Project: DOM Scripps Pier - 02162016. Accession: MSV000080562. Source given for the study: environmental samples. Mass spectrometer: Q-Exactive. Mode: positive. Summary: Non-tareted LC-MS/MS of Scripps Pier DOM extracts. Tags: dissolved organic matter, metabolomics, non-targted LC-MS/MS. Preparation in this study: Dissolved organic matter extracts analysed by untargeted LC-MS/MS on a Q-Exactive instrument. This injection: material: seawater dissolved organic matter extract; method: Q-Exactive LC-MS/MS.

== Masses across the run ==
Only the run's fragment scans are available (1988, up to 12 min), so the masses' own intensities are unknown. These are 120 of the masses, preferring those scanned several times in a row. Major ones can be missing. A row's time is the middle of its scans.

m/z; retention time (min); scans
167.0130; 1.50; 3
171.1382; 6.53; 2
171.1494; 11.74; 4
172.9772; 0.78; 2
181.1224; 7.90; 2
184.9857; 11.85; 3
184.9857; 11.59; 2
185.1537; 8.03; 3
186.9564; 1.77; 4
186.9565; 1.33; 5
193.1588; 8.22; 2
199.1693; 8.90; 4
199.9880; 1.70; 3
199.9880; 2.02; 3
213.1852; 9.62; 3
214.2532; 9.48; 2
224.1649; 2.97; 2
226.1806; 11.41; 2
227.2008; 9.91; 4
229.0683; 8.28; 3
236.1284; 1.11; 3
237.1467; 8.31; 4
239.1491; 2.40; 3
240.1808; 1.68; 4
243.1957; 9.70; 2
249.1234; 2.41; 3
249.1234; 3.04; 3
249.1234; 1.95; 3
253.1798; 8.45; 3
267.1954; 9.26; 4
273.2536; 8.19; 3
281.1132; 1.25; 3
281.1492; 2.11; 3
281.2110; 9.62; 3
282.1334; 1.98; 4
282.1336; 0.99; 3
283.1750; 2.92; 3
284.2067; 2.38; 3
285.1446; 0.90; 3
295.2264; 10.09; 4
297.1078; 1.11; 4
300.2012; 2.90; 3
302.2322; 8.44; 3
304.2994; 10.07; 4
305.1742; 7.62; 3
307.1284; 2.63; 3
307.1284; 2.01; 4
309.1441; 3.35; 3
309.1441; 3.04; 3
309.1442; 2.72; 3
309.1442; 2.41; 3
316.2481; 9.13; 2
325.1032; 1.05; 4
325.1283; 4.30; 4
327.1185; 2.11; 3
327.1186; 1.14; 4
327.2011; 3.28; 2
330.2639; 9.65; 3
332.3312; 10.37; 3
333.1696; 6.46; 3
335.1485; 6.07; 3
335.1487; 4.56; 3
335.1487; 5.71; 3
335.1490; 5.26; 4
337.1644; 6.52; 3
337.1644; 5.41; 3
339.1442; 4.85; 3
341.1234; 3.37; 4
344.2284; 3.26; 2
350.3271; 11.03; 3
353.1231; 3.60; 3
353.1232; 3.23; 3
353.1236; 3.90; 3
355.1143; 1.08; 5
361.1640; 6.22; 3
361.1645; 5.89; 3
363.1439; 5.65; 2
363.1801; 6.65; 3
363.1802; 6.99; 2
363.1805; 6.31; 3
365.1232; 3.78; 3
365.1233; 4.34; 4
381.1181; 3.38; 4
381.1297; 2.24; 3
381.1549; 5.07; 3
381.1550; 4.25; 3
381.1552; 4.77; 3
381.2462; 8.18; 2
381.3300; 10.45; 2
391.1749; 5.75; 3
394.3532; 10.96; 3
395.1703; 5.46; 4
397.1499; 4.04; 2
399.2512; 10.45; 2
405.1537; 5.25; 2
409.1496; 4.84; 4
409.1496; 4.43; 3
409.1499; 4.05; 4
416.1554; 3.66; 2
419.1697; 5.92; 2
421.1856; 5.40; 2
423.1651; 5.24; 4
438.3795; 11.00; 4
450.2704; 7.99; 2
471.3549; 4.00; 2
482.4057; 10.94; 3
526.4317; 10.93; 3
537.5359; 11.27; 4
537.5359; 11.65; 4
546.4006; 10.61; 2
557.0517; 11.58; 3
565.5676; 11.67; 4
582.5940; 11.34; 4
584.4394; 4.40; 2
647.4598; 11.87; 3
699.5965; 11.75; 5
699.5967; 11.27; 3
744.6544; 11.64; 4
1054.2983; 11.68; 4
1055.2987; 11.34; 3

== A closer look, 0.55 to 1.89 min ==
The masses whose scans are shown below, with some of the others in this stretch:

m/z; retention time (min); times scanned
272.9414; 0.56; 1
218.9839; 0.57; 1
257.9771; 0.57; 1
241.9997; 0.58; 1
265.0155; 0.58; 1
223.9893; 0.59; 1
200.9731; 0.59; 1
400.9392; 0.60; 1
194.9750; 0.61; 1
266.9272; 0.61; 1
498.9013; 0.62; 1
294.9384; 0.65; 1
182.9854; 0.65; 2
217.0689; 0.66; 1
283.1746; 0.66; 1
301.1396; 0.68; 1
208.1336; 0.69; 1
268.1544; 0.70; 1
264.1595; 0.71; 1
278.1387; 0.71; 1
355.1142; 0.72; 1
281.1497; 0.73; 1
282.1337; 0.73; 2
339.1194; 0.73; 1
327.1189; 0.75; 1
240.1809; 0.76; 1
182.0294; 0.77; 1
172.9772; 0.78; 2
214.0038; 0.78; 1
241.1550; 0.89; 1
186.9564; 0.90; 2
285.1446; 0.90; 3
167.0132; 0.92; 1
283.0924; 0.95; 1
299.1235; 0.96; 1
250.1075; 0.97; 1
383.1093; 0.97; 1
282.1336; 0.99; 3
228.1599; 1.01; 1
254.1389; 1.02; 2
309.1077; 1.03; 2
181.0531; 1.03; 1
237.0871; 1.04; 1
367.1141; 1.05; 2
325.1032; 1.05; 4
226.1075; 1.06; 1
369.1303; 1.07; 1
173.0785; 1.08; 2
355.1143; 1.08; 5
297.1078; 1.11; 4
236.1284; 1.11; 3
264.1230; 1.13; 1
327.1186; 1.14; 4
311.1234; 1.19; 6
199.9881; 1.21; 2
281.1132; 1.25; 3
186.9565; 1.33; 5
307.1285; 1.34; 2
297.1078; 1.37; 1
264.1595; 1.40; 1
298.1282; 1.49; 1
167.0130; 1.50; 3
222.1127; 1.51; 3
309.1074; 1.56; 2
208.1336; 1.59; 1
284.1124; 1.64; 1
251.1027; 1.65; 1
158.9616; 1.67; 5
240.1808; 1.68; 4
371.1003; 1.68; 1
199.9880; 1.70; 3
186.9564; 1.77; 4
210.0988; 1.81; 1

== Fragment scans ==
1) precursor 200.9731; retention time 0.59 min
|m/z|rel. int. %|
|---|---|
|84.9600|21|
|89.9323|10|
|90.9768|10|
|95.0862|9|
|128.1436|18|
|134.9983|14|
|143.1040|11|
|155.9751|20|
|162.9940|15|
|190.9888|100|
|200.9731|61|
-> Probably not a sample metabolite as such: calcium adduct ion, CaC8H3NO3+. This scan alone may not settle the call. (p = 0.91)

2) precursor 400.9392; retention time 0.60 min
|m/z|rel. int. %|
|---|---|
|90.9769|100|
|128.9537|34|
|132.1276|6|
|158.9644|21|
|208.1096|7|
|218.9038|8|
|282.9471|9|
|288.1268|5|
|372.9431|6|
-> Likely inorganic or metal-containing ion. (p = 0.80)

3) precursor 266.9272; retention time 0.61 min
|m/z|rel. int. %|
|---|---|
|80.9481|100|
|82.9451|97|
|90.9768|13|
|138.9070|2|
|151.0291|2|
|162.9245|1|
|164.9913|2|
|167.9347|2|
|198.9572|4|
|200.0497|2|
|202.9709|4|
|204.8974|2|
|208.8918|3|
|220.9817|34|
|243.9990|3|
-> Likely inorganic or metal-containing ion. (p = 0.80)

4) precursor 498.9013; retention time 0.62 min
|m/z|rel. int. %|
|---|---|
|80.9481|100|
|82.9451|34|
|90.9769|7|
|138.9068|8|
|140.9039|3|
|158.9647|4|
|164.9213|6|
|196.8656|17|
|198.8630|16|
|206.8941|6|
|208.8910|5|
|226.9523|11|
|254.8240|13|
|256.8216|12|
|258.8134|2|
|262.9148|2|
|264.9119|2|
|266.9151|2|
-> Likely salt cluster ion. (p = 0.80)

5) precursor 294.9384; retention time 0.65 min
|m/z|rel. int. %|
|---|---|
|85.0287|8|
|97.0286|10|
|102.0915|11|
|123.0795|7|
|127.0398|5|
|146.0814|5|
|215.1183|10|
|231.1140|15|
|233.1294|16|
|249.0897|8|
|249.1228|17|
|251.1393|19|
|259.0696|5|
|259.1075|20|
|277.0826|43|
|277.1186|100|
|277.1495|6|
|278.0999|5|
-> Likely salt cluster ion. This scan alone may not settle the call. (p = 0.78)

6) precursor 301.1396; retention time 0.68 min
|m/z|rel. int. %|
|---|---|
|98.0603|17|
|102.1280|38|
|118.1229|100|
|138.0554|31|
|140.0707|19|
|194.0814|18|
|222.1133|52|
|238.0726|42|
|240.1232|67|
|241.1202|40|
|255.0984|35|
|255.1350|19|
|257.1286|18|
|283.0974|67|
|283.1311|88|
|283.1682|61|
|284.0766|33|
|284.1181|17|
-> Precursor loses CH2O2 to 255.1350, C2H6O to 255.0984, C8H13NO5 to 98.0603. Fragments with one fitting formula: 140.0707 C7H10NO2+, 138.0554 C7H8NO2+, 118.1229 C6H16NO+, 102.1280 C6H16N+, 98.0603 C5H8NO+.

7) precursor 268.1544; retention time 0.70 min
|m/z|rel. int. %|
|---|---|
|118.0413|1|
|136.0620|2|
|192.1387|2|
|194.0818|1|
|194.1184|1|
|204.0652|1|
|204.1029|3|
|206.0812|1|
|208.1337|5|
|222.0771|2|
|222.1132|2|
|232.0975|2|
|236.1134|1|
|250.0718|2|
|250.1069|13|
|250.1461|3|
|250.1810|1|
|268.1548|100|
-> The ion is C14H22NO4+.

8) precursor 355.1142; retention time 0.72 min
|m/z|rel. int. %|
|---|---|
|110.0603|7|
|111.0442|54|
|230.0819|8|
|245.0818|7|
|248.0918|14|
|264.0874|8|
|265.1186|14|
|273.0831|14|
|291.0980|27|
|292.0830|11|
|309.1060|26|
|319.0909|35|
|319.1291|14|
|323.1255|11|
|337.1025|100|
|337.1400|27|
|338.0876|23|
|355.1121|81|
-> Likely formula C15H18N2O8 ([M+H]+, ion C15H19N2O8+). (p = 0.84).
Peaks:
355.1121 precursor
338.0876 C15H16NO8+ (NH3 lost)
337.1025 C15H17N2O7+ (H2O lost)
292.0830 C14H14NO6+ (CH5NO2 lost)
291.0980 C14H15N2O5+ (CH2O2 + H2O lost)
265.1186 C13H17N2O4+ (C2H2O4 lost)
264.0874 C13H14NO5+ (C2H5NO3 lost)
248.0918 C13H14NO4+
245.0818 C14H13O4+
230.0819 C13H12NO3+
111.0442 C6H7O2+
110.0603 C6H8NO+

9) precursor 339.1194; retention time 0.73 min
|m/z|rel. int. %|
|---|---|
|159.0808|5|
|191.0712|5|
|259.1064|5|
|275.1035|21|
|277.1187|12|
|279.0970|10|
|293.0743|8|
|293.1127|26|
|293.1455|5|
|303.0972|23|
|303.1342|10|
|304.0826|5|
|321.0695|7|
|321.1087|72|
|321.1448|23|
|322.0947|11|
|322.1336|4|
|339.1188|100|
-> Likely formula C15H18N2O7 ([M+H]+, ion C15H19N2O7+). (p = 0.86).
Peaks:
339.1188 precursor
321.1087 C15H17N2O6+ (H2O lost)
304.0826 C15H14NO6+ (H2O + NH3 lost)
303.0972 C15H15N2O5+ (2 H2O lost)
293.1127 C14H17N2O5+ (CH2O2 lost)
279.0970 C13H15N2O5+ (C2H4O2 lost)
277.1187 C14H17N2O4+ (CH2O3 lost)
275.1035 C14H15N2O4+ (CH2O2 + H2O lost)
191.0712 C11H11O3+
159.0808 C11H11O+

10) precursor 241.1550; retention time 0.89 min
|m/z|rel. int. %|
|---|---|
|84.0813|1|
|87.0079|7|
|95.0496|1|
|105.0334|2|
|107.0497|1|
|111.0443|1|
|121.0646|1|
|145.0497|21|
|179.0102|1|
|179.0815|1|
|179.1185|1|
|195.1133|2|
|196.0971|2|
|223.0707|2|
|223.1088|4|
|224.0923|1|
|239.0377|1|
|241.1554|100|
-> Fragments with one fitting formula: 107.0497 C7H7O+, 87.0079 C3H3O3+.

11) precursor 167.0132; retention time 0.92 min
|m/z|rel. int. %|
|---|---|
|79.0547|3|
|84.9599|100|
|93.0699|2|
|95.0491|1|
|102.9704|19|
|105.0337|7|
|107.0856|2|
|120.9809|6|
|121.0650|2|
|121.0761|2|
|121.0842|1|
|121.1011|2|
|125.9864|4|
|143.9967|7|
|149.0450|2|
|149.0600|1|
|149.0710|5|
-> Likely inorganic or metal-containing ion. (p = 0.80)

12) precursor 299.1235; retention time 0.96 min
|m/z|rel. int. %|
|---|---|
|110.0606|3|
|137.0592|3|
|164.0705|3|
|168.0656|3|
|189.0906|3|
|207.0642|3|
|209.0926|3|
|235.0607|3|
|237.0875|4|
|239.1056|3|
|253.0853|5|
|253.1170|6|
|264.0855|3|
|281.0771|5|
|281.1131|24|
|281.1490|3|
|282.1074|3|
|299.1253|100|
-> Tentative composition C13H19N2O6+. This scan alone may not settle the call. (p = 0.84).
Peaks:
299.1253 precursor
281.1131 C13H17N2O5+ (H2O lost)
237.0875 C11H13N2O4+ (C2H6O2 lost)
235.0607 C12H11O5+
209.0926 C10H13N2O3+ (C3H6O3 lost)
189.0906 C12H13O2+
168.0656 C8H10NO3+
164.0705 C9H10NO2+
137.0592 C8H9O2+
110.0606 C6H8NO+

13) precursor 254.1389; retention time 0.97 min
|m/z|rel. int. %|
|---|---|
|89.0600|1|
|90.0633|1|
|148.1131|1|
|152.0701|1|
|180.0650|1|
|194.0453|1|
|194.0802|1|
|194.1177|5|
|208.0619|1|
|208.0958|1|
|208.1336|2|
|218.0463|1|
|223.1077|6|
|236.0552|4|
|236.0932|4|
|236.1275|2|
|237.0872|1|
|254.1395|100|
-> The ion is C13H20NO4+. This ion alone may not settle the call.

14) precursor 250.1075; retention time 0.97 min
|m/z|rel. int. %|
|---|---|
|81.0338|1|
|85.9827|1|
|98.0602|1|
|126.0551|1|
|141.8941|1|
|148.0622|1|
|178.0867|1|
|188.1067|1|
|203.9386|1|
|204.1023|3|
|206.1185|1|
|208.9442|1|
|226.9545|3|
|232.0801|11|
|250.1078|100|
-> The ion is C13H16NO4+. This scan alone may not settle the call.

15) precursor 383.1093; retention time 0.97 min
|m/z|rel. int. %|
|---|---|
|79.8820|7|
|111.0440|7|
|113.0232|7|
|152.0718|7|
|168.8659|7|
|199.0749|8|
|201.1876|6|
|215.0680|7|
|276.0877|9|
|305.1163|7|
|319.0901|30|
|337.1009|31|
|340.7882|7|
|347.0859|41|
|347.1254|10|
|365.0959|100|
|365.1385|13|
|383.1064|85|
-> Fragments with one fitting formula: 113.0232 C5H5O3+.

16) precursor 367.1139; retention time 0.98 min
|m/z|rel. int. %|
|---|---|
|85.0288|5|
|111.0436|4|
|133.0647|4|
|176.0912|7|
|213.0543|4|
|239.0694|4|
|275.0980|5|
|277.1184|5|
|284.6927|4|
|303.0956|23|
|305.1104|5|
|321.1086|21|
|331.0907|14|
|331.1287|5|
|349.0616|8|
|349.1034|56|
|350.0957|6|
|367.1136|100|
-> The ion is C16H19N2O8+. This scan alone may not settle the call. (p = 0.91).
Peaks:
367.1136 precursor
349.1034 C16H17N2O7+ (H2O lost)
321.1086 C15H17N2O6+ (CH2O2 lost)
303.0956 C12H17NO8+•
277.1184 C14H17N2O4+ (C2H2O4 lost)
213.0543 C13H9O3+
176.0912 C7H14NO4+
133.0647 C9H9O+
111.0436 C6H7O2+
85.0288 C4H5O2+

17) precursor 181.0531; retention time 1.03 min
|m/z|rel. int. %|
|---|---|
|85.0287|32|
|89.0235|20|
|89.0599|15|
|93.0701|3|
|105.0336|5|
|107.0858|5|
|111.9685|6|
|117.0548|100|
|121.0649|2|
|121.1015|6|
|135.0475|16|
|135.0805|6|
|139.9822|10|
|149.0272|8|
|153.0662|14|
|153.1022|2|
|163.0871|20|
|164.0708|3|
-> Likely formula C6H12O4S ([M+H]+, ion C6H13O4S+). (p = 0.89).
Peaks:
149.0272 C5H9O3S+ (CH4O lost)
135.0475 C5H11O2S+ (CH2O2 lost)
117.0548 C5H9O3+ (CH4OS lost)
89.0599 C4H9O2+ (C2H4O2S lost)
89.0235 C3H5O3+ (C3H8OS lost)
85.0287 C4H5O2+

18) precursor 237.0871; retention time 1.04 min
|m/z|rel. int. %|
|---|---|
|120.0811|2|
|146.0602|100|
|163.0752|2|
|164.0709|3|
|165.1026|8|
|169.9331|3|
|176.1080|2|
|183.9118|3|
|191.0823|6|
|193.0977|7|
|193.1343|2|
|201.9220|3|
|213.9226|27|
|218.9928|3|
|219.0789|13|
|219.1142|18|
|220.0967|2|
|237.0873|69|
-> The ion is C11H13N2O4+. This scan alone may not settle the call. (p = 0.94).
Peaks:
237.0873 precursor
193.0977 C10H13N2O2+ (CO2 lost)
191.0823 C10H11N2O2+ (CH2O2 lost)
165.1026 C9H13N2O+ (C2O3 lost)
146.0602 C9H8NO+ (C2H5NO3 lost)
Candidates for C11H12N2O4 [M+H]+, with the chance of each:
3-(3-hydroxy-2-oxo-2,3-dihydro-1H-indol-3-yl)-alanine, NC(CC1(O)C(=O)Nc2ccccc21)C(=O)O, p=11%
something else, p=89%

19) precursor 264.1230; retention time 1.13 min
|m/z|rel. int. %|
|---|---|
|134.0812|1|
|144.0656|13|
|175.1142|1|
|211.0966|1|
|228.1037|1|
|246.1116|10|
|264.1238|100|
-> Likely formula C14H17NO4 ([M+H]+, ion C14H18NO4+). This scan alone may not settle the call. (p = 0.72).
Peaks:
264.1238 precursor
211.0966 C11H15O4+ (C3H3N lost)
144.0656 C6H10NO3+
134.0812 C5H12NO3+
Candidates for C14H17NO4 [M+H]+, with the chance of each:
2-morpholin-4-yl-4-oxo-4-phenylbutanoic acid, O=C(CC(C(=O)O)N1CCOCC1)c1ccccc1, p=28%
something else, p=72%

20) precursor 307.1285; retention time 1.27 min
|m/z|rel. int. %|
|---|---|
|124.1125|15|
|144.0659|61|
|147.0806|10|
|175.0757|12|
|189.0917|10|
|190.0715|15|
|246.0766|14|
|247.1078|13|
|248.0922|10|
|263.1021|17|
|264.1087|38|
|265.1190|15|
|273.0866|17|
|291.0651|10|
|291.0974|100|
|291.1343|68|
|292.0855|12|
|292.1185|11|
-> Tentative composition C15H19N2O5+. This scan alone may not settle the call. (p = 0.78).
Peaks:
291.0974 C14H15N2O5+ (CH4 lost)
273.0866 C14H13N2O4+
265.1190 C13H17N2O4+ (C2H2O lost)
263.1021 C13H15N2O4+ (C2H4O lost)
248.0922 C13H14NO4+ (C2H5NO lost)
247.1078 C13H15N2O3+ (C2H4O2 lost)
246.0766 C13H12NO4+ (C2H7NO lost)
190.0715 C7H12NO5+
189.0917 C12H13O2+
175.0757 C11H11O2+
147.0806 C10H11O+
144.0659 C6H10NO3+
124.1125 C8H14N+

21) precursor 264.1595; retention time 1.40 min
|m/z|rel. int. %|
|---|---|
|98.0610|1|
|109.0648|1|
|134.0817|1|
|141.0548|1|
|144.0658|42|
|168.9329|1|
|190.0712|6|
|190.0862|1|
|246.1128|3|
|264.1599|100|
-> The ion is C15H22NO3+. (p = 0.94).
Peaks:
264.1599 precursor
144.0658 C6H10NO3+

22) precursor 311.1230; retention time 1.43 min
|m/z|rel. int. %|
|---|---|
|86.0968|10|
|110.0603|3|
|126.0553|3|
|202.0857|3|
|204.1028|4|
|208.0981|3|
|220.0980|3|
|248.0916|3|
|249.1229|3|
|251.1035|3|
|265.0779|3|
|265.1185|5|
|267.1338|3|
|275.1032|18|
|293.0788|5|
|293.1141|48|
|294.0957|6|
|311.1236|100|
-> Likely formula C14H18N2O6 ([M+H]+, ion C14H19N2O6+). (p = 0.83).
Peaks:
311.1236 precursor
293.1141 C14H17N2O5+ (H2O lost)
275.1032 C14H15N2O4+ (2 H2O lost)
267.1338 C13H19N2O4+ (CO2 lost)
265.1185 C13H17N2O4+ (CH2O2 lost)
251.1035 C12H15N2O4+ (C2H4O2 lost)
249.1229 C13H17N2O3+ (CH2O3 lost)
248.0916 C13H14NO4+ (CH5NO2 lost)
220.0980 C12H14NO3+ (C2H5NO3 lost)
208.0981 C11H14NO3+
204.1028 C12H14NO2+
202.0857 C12H12NO2+
126.0553 C6H8NO2+
110.0603 C6H8NO+
86.0968 C5H12N+

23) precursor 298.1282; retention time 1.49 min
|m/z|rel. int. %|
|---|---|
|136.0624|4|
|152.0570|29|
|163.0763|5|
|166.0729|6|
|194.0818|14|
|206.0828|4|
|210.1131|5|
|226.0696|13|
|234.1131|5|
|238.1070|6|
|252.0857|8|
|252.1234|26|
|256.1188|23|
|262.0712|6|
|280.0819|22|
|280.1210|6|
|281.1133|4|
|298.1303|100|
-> Tentative composition C14H20NO6+. This spectrum alone may not be enough to confirm it.

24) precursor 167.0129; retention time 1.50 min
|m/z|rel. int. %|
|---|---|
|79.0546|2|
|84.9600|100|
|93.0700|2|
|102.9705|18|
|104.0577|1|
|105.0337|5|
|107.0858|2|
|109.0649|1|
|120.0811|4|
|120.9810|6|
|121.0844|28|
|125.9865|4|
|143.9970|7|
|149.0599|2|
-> Likely inorganic or metal-containing ion. This scan alone may not settle the call. (p = 0.78)

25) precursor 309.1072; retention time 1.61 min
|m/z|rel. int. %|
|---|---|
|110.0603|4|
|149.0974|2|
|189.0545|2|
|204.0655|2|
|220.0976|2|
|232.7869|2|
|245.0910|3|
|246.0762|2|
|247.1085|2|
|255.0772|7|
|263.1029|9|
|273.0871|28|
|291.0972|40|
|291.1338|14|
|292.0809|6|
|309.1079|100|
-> Likely formula C14H16N2O6 ([M+H]+, ion C14H17N2O6+). (p = 0.86).
Peaks:
309.1079 precursor
292.0809 C14H14NO6+ (NH3 lost)
291.0972 C14H15N2O5+ (H2O lost)
273.0871 C14H13N2O4+ (2 H2O lost)
263.1029 C13H15N2O4+ (CH2O2 lost)
255.0772 C14H11N2O3+ (3 H2O lost)
247.1085 C13H15N2O3+ (CH2O3 lost)
246.0762 C13H12NO4+ (CH5NO2 lost)
220.0976 C12H14NO3+ (C2H3NO3 lost)
189.0545 C11H9O3+
110.0603 C6H8NO+

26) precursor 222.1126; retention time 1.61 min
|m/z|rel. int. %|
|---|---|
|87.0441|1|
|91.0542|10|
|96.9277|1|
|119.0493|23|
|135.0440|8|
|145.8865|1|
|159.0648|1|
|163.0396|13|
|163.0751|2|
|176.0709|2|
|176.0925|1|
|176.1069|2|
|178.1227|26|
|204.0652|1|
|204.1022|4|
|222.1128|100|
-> The ion is C12H16NO3+. (p = 1.00).
Peaks:
222.1128 precursor
204.1022 C12H14NO2+ (H2O lost)
178.1227 C11H16NO+ (CO2 lost)
176.1069 C11H14NO+ (CH2O2 lost)
176.0709 C10H10NO2+ (C2H6O lost)
163.0751 C10H11O2+ (C2H5NO lost)
163.0396 C9H7O3+ (C3H9N lost)
135.0440 C8H7O2+ (C4H9NO lost)
119.0493 C8H7O+
91.0542 C7H7+
87.0441 C4H7O2+

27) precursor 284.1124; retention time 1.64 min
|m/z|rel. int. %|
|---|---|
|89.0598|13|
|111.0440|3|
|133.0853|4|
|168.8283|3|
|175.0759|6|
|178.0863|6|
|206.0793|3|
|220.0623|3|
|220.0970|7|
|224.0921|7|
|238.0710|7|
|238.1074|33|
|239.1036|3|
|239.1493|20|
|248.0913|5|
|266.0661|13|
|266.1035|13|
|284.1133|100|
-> Likely formula C13H17NO6 ([M+H]+, ion C13H18NO6+). (p = 0.71).
Peaks:
284.1133 precursor
266.1035 C13H16NO5+ (H2O lost)
248.0913 C13H14NO4+ (2 H2O lost)
238.1074 C12H16NO4+ (CH2O2 lost)
238.0710 C11H12NO5+ (C2H6O lost)
224.0921 C11H14NO4+ (C2H4O2 lost)
220.0970 C12H14NO3+ (CH2O2 + H2O lost)
178.0863 C10H12NO2+
175.0759 C11H11O2+
133.0853 C6H13O3+
111.0440 C6H7O2+
89.0598 C4H9O2+

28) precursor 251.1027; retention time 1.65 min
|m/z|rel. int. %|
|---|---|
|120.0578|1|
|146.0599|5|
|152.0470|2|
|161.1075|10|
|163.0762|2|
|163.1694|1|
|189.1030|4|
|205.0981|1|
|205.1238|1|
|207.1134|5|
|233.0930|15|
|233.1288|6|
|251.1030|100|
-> The ion is C12H15N2O4+. (p = 0.99).
Peaks:
251.1030 precursor
233.0930 C12H13N2O3+ (H2O lost)
207.1134 C11H15N2O2+ (CO2 lost)
205.0981 C11H13N2O2+ (CH2O2 lost)
189.1030 C11H13N2O+ (CH2O3 lost)
163.0762 C10H11O2+ (C2H4N2O2 lost)
161.1075 C10H13N2+ (C2H2O4 lost)
152.0470 C8H8O3+•
146.0599 C9H8NO+

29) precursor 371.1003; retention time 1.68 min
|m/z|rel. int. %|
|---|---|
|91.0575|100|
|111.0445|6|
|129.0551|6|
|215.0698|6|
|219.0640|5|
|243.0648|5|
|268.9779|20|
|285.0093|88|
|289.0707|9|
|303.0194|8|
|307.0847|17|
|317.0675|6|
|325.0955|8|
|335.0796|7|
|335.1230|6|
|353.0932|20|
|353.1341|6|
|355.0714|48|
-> Likely siloxane background ion. (p = 0.52)

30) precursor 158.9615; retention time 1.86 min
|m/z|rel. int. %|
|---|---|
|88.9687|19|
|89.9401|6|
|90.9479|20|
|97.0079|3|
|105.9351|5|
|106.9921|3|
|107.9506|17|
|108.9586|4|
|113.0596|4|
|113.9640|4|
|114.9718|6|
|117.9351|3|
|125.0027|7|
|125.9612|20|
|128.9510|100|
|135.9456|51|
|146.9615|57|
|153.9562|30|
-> Likely salt cluster ion. (p = 0.80)

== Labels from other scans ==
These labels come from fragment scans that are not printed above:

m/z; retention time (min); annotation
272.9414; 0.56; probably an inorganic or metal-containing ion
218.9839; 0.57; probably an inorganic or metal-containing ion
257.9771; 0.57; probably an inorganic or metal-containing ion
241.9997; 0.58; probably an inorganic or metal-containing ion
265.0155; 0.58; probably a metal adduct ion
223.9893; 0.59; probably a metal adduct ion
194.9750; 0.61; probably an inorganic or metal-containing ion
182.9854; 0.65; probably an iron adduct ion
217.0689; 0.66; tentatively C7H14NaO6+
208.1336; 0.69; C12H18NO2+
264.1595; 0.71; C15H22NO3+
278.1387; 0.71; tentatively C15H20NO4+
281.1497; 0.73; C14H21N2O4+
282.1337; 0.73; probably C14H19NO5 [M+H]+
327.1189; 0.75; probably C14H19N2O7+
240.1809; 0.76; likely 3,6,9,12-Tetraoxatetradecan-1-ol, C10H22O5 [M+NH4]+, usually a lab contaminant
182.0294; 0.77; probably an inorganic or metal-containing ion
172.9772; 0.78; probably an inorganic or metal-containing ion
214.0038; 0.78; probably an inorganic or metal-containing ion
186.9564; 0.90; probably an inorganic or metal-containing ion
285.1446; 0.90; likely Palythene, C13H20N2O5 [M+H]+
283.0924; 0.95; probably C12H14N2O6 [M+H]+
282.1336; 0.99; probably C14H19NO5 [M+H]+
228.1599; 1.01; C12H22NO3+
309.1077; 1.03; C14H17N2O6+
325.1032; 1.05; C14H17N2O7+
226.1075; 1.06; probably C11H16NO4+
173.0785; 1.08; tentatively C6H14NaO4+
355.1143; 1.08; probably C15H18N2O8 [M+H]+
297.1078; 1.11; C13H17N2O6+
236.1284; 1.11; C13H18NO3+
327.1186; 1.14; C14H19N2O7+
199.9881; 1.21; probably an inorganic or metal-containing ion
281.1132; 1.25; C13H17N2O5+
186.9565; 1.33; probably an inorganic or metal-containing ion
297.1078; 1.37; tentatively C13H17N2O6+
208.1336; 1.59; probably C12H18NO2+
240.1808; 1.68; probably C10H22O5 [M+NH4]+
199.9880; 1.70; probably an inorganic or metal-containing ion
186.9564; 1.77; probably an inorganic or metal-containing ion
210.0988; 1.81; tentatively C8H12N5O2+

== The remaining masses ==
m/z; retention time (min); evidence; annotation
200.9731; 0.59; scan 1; probably a calcium adduct ion
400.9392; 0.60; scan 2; probably an inorganic or metal-containing ion
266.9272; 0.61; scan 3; probably an inorganic or metal-containing ion
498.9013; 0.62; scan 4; probably a salt cluster ion
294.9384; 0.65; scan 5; probably a salt cluster ion
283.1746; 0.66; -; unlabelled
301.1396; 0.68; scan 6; unlabelled
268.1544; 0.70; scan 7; probably C14H22NO4+
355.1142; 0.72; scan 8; probably C15H18N2O8 [M+H]+
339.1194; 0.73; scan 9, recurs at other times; probably C15H18N2O7 [M+H]+ (perhaps background, or a peak's tail)
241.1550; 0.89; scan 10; unlabelled
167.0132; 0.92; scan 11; probably an inorganic or metal-containing ion
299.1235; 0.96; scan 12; tentatively C13H19N2O6+
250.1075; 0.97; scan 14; probably C13H16NO4+
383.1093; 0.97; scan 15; unlabelled
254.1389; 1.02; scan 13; probably C13H20NO4+
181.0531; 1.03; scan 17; probably C6H12O4S [M+H]+
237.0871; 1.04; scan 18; probably C11H13N2O4+
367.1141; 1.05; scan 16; probably C16H19N2O8+
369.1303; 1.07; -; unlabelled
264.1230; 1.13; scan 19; probably C14H17NO4 [M+H]+
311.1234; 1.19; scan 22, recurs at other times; probably C14H18N2O6 [M+H]+ (perhaps background, or a peak's tail)
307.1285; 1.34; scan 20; tentatively C15H19N2O5+
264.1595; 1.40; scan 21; C15H22NO3+
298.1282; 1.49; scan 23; tentatively C14H20NO6+
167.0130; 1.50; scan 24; probably an inorganic or metal-containing ion
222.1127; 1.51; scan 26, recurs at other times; C12H16NO3+ (perhaps background, or a peak's tail)
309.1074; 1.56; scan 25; probably C14H16N2O6 [M+H]+
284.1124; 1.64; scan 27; probably C13H17NO6 [M+H]+
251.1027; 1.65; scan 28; C12H15N2O4+
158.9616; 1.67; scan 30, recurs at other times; probably a salt cluster ion (perhaps background, or a peak's tail)
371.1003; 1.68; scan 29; probably a siloxane background ion